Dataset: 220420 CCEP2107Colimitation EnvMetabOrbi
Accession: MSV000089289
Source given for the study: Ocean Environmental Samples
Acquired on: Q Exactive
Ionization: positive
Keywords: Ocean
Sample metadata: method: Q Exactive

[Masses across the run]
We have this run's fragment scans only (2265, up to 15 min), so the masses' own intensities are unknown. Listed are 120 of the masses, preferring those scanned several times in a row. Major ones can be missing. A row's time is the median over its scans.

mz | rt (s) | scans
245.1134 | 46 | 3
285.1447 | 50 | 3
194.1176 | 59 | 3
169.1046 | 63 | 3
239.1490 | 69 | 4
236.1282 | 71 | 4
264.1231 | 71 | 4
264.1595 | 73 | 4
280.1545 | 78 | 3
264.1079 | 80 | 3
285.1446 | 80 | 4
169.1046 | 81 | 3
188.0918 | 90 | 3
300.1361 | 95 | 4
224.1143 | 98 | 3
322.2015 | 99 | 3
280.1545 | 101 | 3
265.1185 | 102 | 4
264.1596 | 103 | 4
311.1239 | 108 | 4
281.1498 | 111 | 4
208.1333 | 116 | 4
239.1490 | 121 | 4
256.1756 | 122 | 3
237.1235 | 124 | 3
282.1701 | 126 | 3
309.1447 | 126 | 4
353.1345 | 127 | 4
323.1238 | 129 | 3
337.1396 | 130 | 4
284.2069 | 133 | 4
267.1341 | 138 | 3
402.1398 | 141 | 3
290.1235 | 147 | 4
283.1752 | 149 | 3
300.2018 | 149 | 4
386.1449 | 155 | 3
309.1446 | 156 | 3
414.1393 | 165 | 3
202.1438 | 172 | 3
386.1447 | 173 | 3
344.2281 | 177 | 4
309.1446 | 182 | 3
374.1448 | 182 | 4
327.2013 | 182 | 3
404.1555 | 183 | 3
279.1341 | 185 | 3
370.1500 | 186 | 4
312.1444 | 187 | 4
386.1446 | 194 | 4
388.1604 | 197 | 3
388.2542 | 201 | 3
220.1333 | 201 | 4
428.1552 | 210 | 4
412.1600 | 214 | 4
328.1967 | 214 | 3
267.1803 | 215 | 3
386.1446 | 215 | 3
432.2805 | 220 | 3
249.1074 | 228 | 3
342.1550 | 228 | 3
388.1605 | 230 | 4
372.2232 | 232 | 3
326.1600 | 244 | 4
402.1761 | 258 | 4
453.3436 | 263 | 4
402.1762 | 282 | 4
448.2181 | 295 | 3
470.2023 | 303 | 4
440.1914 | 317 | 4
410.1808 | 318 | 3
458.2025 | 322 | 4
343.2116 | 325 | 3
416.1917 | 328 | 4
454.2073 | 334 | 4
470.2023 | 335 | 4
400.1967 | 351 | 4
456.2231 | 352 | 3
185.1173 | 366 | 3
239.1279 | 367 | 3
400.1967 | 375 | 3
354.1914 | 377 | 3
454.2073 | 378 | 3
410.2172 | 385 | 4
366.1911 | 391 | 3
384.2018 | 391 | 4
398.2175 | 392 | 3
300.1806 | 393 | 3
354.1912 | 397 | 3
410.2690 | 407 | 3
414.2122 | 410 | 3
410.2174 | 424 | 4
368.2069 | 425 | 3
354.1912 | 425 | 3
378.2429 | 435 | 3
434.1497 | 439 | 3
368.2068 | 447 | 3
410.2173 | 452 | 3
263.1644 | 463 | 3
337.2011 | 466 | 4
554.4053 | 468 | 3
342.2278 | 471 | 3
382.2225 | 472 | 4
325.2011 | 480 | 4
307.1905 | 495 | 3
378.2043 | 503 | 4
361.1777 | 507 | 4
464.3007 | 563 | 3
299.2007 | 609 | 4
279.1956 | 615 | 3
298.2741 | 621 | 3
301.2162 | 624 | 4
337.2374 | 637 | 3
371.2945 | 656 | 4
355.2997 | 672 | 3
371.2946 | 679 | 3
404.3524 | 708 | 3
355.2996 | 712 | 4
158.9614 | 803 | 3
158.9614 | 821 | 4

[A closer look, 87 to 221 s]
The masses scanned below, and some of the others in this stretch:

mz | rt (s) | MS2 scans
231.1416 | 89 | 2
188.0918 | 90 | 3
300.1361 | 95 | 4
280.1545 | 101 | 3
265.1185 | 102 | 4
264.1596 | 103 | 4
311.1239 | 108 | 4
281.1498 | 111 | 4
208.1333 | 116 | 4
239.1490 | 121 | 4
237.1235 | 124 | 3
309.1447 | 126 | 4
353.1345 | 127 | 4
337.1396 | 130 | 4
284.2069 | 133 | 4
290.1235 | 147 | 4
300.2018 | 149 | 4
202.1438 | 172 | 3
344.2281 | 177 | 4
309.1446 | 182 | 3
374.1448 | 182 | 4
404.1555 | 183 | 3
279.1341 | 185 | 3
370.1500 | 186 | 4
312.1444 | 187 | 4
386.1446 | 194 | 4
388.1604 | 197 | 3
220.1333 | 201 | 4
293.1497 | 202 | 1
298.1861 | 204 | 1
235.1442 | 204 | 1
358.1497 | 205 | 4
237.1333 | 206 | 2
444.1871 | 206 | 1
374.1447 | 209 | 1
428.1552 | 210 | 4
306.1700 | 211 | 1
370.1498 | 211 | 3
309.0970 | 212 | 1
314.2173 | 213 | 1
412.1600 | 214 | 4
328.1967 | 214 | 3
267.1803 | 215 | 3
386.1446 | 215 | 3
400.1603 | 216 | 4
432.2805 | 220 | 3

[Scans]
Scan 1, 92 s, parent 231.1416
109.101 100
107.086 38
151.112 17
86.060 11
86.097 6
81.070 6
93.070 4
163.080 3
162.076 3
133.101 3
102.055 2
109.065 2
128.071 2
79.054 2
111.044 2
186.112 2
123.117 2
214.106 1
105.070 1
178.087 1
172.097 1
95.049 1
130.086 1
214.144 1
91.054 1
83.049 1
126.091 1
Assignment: Fragments with one fitting formula: 109.101 C8H13+, 81.070 C6H9+. No formula scored well. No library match.

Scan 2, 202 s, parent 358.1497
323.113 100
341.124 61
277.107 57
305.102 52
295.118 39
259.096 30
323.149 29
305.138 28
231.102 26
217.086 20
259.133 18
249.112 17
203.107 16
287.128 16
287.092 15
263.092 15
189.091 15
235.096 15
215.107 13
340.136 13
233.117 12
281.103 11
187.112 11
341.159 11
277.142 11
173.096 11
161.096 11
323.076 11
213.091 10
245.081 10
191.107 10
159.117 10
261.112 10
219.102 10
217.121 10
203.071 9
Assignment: Ion formula C16H24NO8+; adduct and structure open. (p = 1.00).
Assigned peaks: 341.124: C16H21O8+ (NH3 lost); 323.113: C16H19O7+ (H2O + NH3 lost); 305.102: C16H17O6+ (2 H2O + NH3 lost); 295.118: C15H19O6+ (CH5NO2 lost); 287.092: C16H15O5+; 281.103: C14H17O6+ (C2H7NO2 lost); 277.107: C15H17O5+; 263.092: C14H15O5+; 261.112: C15H17O4+; 259.096: C15H15O4+; 249.112: C14H17O4+; 245.081: C14H13O4+; 235.096: C13H15O4+; 233.117: C14H17O3+; 231.102: C14H15O3+; 219.102: C13H15O3+; 217.086: C13H13O3+; 215.107: C14H15O2+; 213.091: C14H13O2+; 203.107: C13H15O2+; 191.107: C12H15O2+; 189.091: C12H13O2+; 187.112: C13H15O+; 173.096: C12H13O+; 161.096: C11H13O+; 159.117: C12H15+

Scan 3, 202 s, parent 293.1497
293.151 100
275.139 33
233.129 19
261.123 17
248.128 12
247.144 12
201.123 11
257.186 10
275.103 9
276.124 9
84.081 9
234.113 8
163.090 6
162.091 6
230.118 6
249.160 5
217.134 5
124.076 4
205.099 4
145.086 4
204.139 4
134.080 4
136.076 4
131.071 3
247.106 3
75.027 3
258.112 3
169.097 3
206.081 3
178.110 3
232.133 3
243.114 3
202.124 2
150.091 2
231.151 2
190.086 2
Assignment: Ion formula C15H21N2O4+; adduct and structure open. (p = 0.99).
Assigned peaks: 293.151: precursor; 276.124: C15H18NO4+ (NH3 lost); 275.139: C15H19N2O3+ (H2O lost); 261.123: C14H17N2O3+ (CH4O lost); 258.112: C15H16NO3+ (H2O + NH3 lost); 249.160: C14H21N2O2+ (CO2 lost); 248.128: C14H18NO3+ (CH3NO lost); 247.144: C14H19N2O2+ (CH2O2 lost); 243.114: C14H15N2O2+; 234.113: C13H16NO3+ (C2H5NO lost); 233.129: C13H17N2O2+ (C2H4O2 lost); 232.133: C14H18NO2+ (CH3NO2 lost); 230.118: C14H16NO2+ (CH5NO2 lost); 217.134: C13H17N2O+ (C2H4O3 lost); 206.081: C11H12NO3+ (C4H9NO lost); 204.139: C13H18NO+ (C2H3NO3 lost); 201.123: C9H17N2O3+ (C6H4O lost); 190.086: C11H12NO2+; 169.097: C8H13N2O2+; 162.091: C10H12NO+; 150.091: C9H12NO+; 145.086: C7H13O3+; 136.076: C8H10NO+; 131.071: C6H11O3+; 124.076: C7H10NO+; 84.081: C5H10N+

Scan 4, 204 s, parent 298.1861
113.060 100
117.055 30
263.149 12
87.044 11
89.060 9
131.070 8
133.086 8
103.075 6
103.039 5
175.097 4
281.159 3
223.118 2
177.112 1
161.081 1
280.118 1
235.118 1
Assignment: Likely formula C12H24O7 ([M+NH4]+, ion C12H28NO7+). (p = 0.98).
Chance of each structure for C12H24O7 [M+NH4]+: O=C(CCOCCOCCOCCO)OCCCO (in silico) 13%; none of these 87%
Assigned peaks: 263.149: C12H23O6+ (H2O + NH3 lost); 131.070: C6H11O3+; 117.055: C5H9O3+; 113.060: C6H9O2+; 103.075: C5H11O2+; 103.039: C4H7O3+; 89.060: C4H9O2+; 87.044: C4H7O2+

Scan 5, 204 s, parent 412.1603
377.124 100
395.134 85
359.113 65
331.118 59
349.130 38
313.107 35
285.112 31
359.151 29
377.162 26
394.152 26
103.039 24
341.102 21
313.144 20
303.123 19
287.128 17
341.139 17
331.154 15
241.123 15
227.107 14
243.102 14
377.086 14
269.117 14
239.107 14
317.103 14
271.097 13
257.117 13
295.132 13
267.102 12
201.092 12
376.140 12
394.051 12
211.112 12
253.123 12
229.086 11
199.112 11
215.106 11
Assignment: Likely formula C19H22O9 ([M+NH4]+, ion C19H26NO9+). (p = 0.95).
Assigned peaks: 395.134: C19H23O9+ (NH3 lost); 377.124: C19H21O8+ (H2O + NH3 lost); 376.140: C19H22NO7+ (2 H2O lost); 359.113: C19H19O7+ (2 H2O + NH3 lost); 341.102: C19H17O6+; 331.118: C18H19O6+; 317.103: C17H17O6+; 313.107: C18H17O5+; 303.123: C17H19O5+; 287.128: C17H19O4+; 285.112: C17H17O4+; 271.097: C16H15O4+; 269.117: C17H17O3+; 267.102: C17H15O3+; 257.117: C16H17O3+; 253.123: C17H17O2+; 243.102: C15H15O3+; 241.123: C16H17O2+; 239.107: C16H15O2+; 229.086: C14H13O3+; 227.107: C15H15O2+; 215.106: C14H15O2+; 211.112: C15H15O+; 201.092: C13H13O2+; 199.112: C14H15O+; 103.039: C4H7O3+

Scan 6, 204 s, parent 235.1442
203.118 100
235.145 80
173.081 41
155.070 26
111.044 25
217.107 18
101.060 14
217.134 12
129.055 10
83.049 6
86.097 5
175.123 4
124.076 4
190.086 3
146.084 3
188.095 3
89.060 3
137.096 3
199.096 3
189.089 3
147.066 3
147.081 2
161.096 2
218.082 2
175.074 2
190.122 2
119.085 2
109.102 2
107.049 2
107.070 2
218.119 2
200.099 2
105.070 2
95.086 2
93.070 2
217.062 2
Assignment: Ion formula C13H19N2O2+; adduct and structure open. (p = 0.98).
Assigned peaks: 235.145: precursor; 217.134: C13H17N2O+ (H2O lost); 203.118: C12H15N2O+ (CH4O lost); 175.123: C11H15N2+ (C2H4O2 lost); 111.044: C6H7O2+; 101.060: C5H9O2+; 86.097: C5H12N+; 83.049: C5H7O+

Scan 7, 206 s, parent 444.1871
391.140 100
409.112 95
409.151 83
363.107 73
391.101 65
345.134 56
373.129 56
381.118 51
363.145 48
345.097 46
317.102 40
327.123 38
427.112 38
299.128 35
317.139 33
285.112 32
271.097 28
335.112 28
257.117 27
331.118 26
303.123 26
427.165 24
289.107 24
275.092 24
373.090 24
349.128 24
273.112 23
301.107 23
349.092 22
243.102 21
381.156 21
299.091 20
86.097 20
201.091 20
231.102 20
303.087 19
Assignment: Ion formula C20H30NO10+; adduct and structure open. (p = 1.00).
Assigned peaks: 391.140: C20H23O8+ (2 H2O + NH3 lost); 381.118: C18H21O9+; 373.129: C20H21O7+; 363.145: C19H23O7+; 363.107: C18H19O8+; 349.128: C18H21O7+; 349.092: C17H17O8+; 345.134: C19H21O6+; 345.097: C18H17O7+; 335.112: C17H19O7+; 331.118: C18H19O6+; 327.123: C19H19O5+; 317.139: C18H21O5+; 317.102: C17H17O6+; 303.123: C17H19O5+; 301.107: C17H17O5+; 299.128: C18H19O4+; 299.091: C17H15O5+; 285.112: C17H17O4+; 243.102: C15H15O3+; 231.102: C14H15O3+; 201.091: C13H13O2+

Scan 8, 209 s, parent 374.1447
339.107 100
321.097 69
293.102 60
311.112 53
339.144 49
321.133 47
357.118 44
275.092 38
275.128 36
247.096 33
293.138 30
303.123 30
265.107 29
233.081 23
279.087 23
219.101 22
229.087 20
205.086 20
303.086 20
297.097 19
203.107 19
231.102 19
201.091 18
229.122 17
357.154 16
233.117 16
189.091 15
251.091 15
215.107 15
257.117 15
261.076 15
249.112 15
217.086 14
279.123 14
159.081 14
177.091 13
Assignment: Likely formula C16H20O9 ([M+NH4]+, ion C16H24NO9+). (p = 0.99).
Assigned peaks: 357.118: C16H21O9+ (NH3 lost); 339.107: C16H19O8+ (H2O + NH3 lost); 321.097: C16H17O7+ (2 H2O + NH3 lost); 311.112: C15H19O7+ (CH5NO2 lost); 303.086: C16H15O6+; 297.097: C14H17O7+ (C2H7NO2 lost); 293.102: C15H17O6+; 279.123: C15H19O5+ (CH5NO4 lost); 279.087: C14H15O6+; 275.092: C15H15O5+; 265.107: C14H17O5+; 261.076: C14H13O5+; 251.091: C13H15O5+; 249.112: C14H17O4+; 247.096: C14H15O4+; 233.117: C14H17O3+; 233.081: C13H13O4+; 231.102: C14H15O3+; 229.122: C15H17O2+; 229.087: C14H13O3+; 219.101: C13H15O3+; 217.086: C13H13O3+; 215.107: C14H15O2+; 205.086: C12H13O3+; 203.107: C13H15O2+; 201.091: C13H13O2+; 189.091: C12H13O2+; 177.091: C11H13O2+; 159.081: C11H11O+

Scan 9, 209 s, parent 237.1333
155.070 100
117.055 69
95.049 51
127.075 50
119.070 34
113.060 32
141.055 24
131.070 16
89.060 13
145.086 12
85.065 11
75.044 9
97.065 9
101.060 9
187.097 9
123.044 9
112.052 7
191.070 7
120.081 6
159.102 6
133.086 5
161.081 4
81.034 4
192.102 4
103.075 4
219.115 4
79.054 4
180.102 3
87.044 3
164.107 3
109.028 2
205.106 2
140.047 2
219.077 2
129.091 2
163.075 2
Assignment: Likely formula C10H20O6 ([M+H]+, ion C10H21O6+). (p = 1.00).
Assigned peaks: 187.097: C9H15O4+; 159.102: C8H15O3+ (C2H6O3 lost); 155.070: C8H11O3+; 145.086: C7H13O3+ (C3H8O3 lost); 141.055: C7H9O3+; 131.070: C6H11O3+; 127.075: C7H11O2+; 123.044: C7H7O2+; 119.070: C5H11O3+; 117.055: C5H9O3+; 113.060: C6H9O2+; 101.060: C5H9O2+; 97.065: C6H9O+; 95.049: C6H7O+; 89.060: C4H9O2+; 85.065: C5H9O+; 75.044: C3H7O2+

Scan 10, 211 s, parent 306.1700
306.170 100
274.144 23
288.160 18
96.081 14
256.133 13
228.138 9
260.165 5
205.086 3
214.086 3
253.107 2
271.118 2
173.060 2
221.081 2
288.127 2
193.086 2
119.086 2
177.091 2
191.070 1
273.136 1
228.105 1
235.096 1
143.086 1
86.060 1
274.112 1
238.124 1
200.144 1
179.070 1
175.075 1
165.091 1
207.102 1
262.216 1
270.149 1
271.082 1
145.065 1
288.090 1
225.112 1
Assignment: Likely formula C17H23NO4 ([M+H]+, ion C17H24NO4+). (p = 0.88).
Assigned peaks: 306.170: precursor; 288.160: C17H22NO3+ (H2O lost); 274.144: C16H20NO3+ (CH4O lost); 270.149: C17H20NO2+ (2 H2O lost); 260.165: C16H22NO2+ (CH2O2 lost); 256.133: C16H18NO2+; 238.124: C16H16NO+; 235.096: C13H15O4+ (C4H9N lost); 228.138: C15H18NO+ (C2H6O3 lost); 221.081: C12H13O4+ (C5H11N lost); 207.102: C12H15O3+ (C5H9NO lost); 205.086: C12H13O3+; 200.144: C14H18N+; 193.086: C11H13O3+; 191.070: C11H11O3+; 179.070: C10H11O3+; 177.091: C11H13O2+; 175.075: C11H11O2+; 173.060: C11H9O2+; 165.091: C10H13O2+; 145.065: C10H9O+; 143.086: C11H11+; 119.086: C9H11+; 96.081: C6H10N+; 86.060: C4H8NO+

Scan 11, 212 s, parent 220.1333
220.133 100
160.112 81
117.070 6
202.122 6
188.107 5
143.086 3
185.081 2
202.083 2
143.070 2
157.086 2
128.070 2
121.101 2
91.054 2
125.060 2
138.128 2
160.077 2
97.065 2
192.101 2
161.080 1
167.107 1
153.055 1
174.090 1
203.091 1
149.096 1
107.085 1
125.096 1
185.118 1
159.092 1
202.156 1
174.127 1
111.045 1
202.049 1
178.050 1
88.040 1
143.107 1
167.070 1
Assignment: Likely formula C13H17NO2 ([M+H]+, ion C13H18NO2+). (p = 0.78).
Assigned peaks: 220.133: precursor; 202.122: C13H16NO+ (H2O lost); 188.107: C12H14NO+ (CH4O lost); 160.112: C11H14N+ (C2H4O2 lost); 117.070: C9H9+

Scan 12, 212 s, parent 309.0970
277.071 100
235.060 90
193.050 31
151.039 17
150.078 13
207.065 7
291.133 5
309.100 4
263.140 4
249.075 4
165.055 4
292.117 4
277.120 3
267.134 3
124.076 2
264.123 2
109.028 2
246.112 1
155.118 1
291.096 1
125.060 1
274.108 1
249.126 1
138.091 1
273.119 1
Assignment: Likely formula C15H16O7 ([M+H]+, ion C15H17O7+). (p = 0.98).
Assigned peaks: 309.100: precursor; 277.071: C14H13O6+ (CH4O lost); 249.075: C13H13O5+ (C2H4O2 lost); 235.060: C12H11O5+ (C3H6O2 lost); 207.065: C11H11O4+; 193.050: C10H9O4+; 151.039: C8H7O3+

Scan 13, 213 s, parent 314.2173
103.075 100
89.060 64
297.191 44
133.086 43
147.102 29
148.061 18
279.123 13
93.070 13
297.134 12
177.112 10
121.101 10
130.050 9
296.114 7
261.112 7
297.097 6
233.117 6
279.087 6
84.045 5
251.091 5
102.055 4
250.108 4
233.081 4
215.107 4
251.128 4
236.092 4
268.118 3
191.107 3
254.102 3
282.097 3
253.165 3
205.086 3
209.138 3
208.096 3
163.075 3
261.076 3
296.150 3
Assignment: Likely formula C13H28O7 ([M+NH4]+, ion C13H32NO7+). (p = 0.99).
Chance of each structure for C13H28O7 [M+NH4]+: hexaethylene glycol monomethyl ether, COCCOCCOCCOCCOCCOCCO 46%; none of these 54%
Assigned peaks: 297.191: C13H29O7+ (NH3 lost); 147.102: C7H15O3+; 103.075: C5H11O2+; 93.070: C7H9+; 89.060: C4H9O2+

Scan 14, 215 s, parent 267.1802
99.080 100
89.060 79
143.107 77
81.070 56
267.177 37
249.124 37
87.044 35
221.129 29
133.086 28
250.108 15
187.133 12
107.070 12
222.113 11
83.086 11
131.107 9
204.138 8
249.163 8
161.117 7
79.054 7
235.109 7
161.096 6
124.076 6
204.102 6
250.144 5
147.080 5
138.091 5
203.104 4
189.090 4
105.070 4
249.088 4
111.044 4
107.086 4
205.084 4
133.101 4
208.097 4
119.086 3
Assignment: Likely formula C12H26O6 ([M+H]+, ion C12H27O6+). (p = 0.97). Class: Organooxygen compounds.
Assigned peaks: 187.133: C10H19O3+; 161.117: C8H17O3+; 143.107: C8H15O2+; 131.107: C7H15O2+; 107.070: C4H11O3+; 105.070: C8H9+; 99.080: C6H11O+; 89.060: C4H9O2+; 87.044: C4H7O2+; 83.086: C6H11+; 81.070: C6H9+; 79.054: C6H7+

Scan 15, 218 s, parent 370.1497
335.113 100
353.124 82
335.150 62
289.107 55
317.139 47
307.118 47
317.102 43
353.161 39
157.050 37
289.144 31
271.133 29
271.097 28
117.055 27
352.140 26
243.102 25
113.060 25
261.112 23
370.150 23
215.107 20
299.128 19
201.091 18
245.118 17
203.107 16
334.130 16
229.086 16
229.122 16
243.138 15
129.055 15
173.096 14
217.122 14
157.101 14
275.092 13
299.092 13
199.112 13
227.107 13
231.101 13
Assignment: Ion formula C17H24NO8+; adduct and structure open. (p = 0.99).
Assigned peaks: 370.150: precursor; 352.140: C17H22NO7+ (H2O lost); 335.113: C17H19O7+ (H2O + NH3 lost); 317.102: C17H17O6+ (2 H2O + NH3 lost); 307.118: C16H19O6+ (CH5NO2 lost); 299.092: C17H15O5+; 289.107: C16H17O5+; 275.092: C15H15O5+; 271.097: C16H15O4+; 261.112: C15H17O4+; 245.118: C15H17O3+; 243.138: C16H19O2+; 243.102: C15H15O3+; 231.101: C14H15O3+; 229.122: C15H17O2+; 229.086: C14H13O3+; 227.107: C15H15O2+; 217.122: C14H17O2+; 215.107: C14H15O2+; 203.107: C13H15O2+; 201.091: C13H13O2+; 199.112: C14H15O+; 173.096: C12H13O+; 157.101: C12H13+; 157.050: C7H9O4+; 129.055: C6H9O3+; 117.055: C5H9O3+; 113.060: C6H9O2+

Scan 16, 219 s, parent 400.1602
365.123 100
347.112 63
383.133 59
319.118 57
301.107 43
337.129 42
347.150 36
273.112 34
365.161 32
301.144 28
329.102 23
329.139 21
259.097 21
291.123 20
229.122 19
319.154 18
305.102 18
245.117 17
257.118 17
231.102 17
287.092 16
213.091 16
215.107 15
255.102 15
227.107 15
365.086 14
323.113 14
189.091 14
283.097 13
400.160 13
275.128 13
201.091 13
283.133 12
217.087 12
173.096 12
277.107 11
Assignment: Likely formula C18H22O9 ([M+NH4]+, ion C18H26NO9+). (p = 0.99).
Assigned peaks: 400.160: precursor; 383.133: C18H23O9+ (NH3 lost); 365.123: C18H21O8+ (H2O + NH3 lost); 347.112: C18H19O7+ (2 H2O + NH3 lost); 337.129: C17H21O7+ (CH5NO2 lost); 329.102: C18H17O6+; 323.113: C16H19O7+ (C2H7NO2 lost); 319.118: C17H19O6+; 305.102: C16H17O6+; 301.107: C17H17O5+; 291.123: C16H19O5+; 287.092: C16H15O5+; 283.097: C17H15O4+; 277.107: C15H17O5+; 275.128: C16H19O4+; 273.112: C16H17O4+; 259.097: C15H15O4+; 257.118: C16H17O3+; 255.102: C16H15O3+; 245.117: C15H17O3+; 231.102: C14H15O3+; 229.122: C15H17O2+; 227.107: C15H15O2+; 217.087: C13H13O3+; 215.107: C14H15O2+; 213.091: C14H13O2+; 201.091: C13H13O2+; 189.091: C12H13O2+; 173.096: C12H13O+

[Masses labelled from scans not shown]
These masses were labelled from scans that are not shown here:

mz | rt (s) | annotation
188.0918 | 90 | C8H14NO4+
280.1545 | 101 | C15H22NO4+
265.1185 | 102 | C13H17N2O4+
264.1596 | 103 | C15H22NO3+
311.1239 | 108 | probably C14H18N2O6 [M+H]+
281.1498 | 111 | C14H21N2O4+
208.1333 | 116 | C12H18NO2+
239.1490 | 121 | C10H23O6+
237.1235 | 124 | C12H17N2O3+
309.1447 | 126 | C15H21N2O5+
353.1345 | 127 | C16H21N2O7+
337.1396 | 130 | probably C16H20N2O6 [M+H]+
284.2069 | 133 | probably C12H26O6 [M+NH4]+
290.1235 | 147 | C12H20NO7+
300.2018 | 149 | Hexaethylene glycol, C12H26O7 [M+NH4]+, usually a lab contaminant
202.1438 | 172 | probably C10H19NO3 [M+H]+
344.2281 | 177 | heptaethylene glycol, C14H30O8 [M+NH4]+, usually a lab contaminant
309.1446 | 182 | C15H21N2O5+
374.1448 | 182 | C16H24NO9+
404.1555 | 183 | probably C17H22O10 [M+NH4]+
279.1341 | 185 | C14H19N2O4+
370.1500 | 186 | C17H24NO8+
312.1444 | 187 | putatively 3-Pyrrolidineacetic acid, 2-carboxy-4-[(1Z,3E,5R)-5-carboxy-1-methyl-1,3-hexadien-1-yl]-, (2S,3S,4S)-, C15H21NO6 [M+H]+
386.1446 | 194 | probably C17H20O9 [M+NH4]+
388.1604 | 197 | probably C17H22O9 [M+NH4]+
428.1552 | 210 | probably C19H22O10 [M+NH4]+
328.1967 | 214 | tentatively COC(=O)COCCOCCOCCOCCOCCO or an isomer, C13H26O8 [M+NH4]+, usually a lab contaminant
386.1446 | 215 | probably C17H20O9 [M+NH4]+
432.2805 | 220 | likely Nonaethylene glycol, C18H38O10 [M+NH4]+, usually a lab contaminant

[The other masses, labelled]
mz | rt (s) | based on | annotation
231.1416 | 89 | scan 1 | no label
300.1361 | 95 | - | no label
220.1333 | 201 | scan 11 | probably C13H17NO2 [M+H]+
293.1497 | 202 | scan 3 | C15H21N2O4+
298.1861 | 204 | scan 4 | probably C12H24O7 [M+NH4]+
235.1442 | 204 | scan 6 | C13H19N2O2+
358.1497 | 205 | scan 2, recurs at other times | C16H24NO8+ (perhaps background, or a peak's tail)
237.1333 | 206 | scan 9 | probably C10H20O6 [M+H]+
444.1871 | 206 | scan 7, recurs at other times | C20H30NO10+ (perhaps background, or a peak's tail)
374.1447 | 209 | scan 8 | probably C16H20O9 [M+NH4]+
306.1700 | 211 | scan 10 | probably C17H23NO4 [M+H]+
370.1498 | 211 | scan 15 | C17H24NO8+
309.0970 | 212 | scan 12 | probably C15H16O7 [M+H]+
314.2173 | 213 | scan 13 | probably C13H28O7 [M+NH4]+
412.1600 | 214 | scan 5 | probably C19H22O9 [M+NH4]+
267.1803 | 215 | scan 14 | probably C12H26O6 [M+H]+
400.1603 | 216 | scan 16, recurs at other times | probably C18H22O9 [M+NH4]+ (perhaps background, or a peak's tail)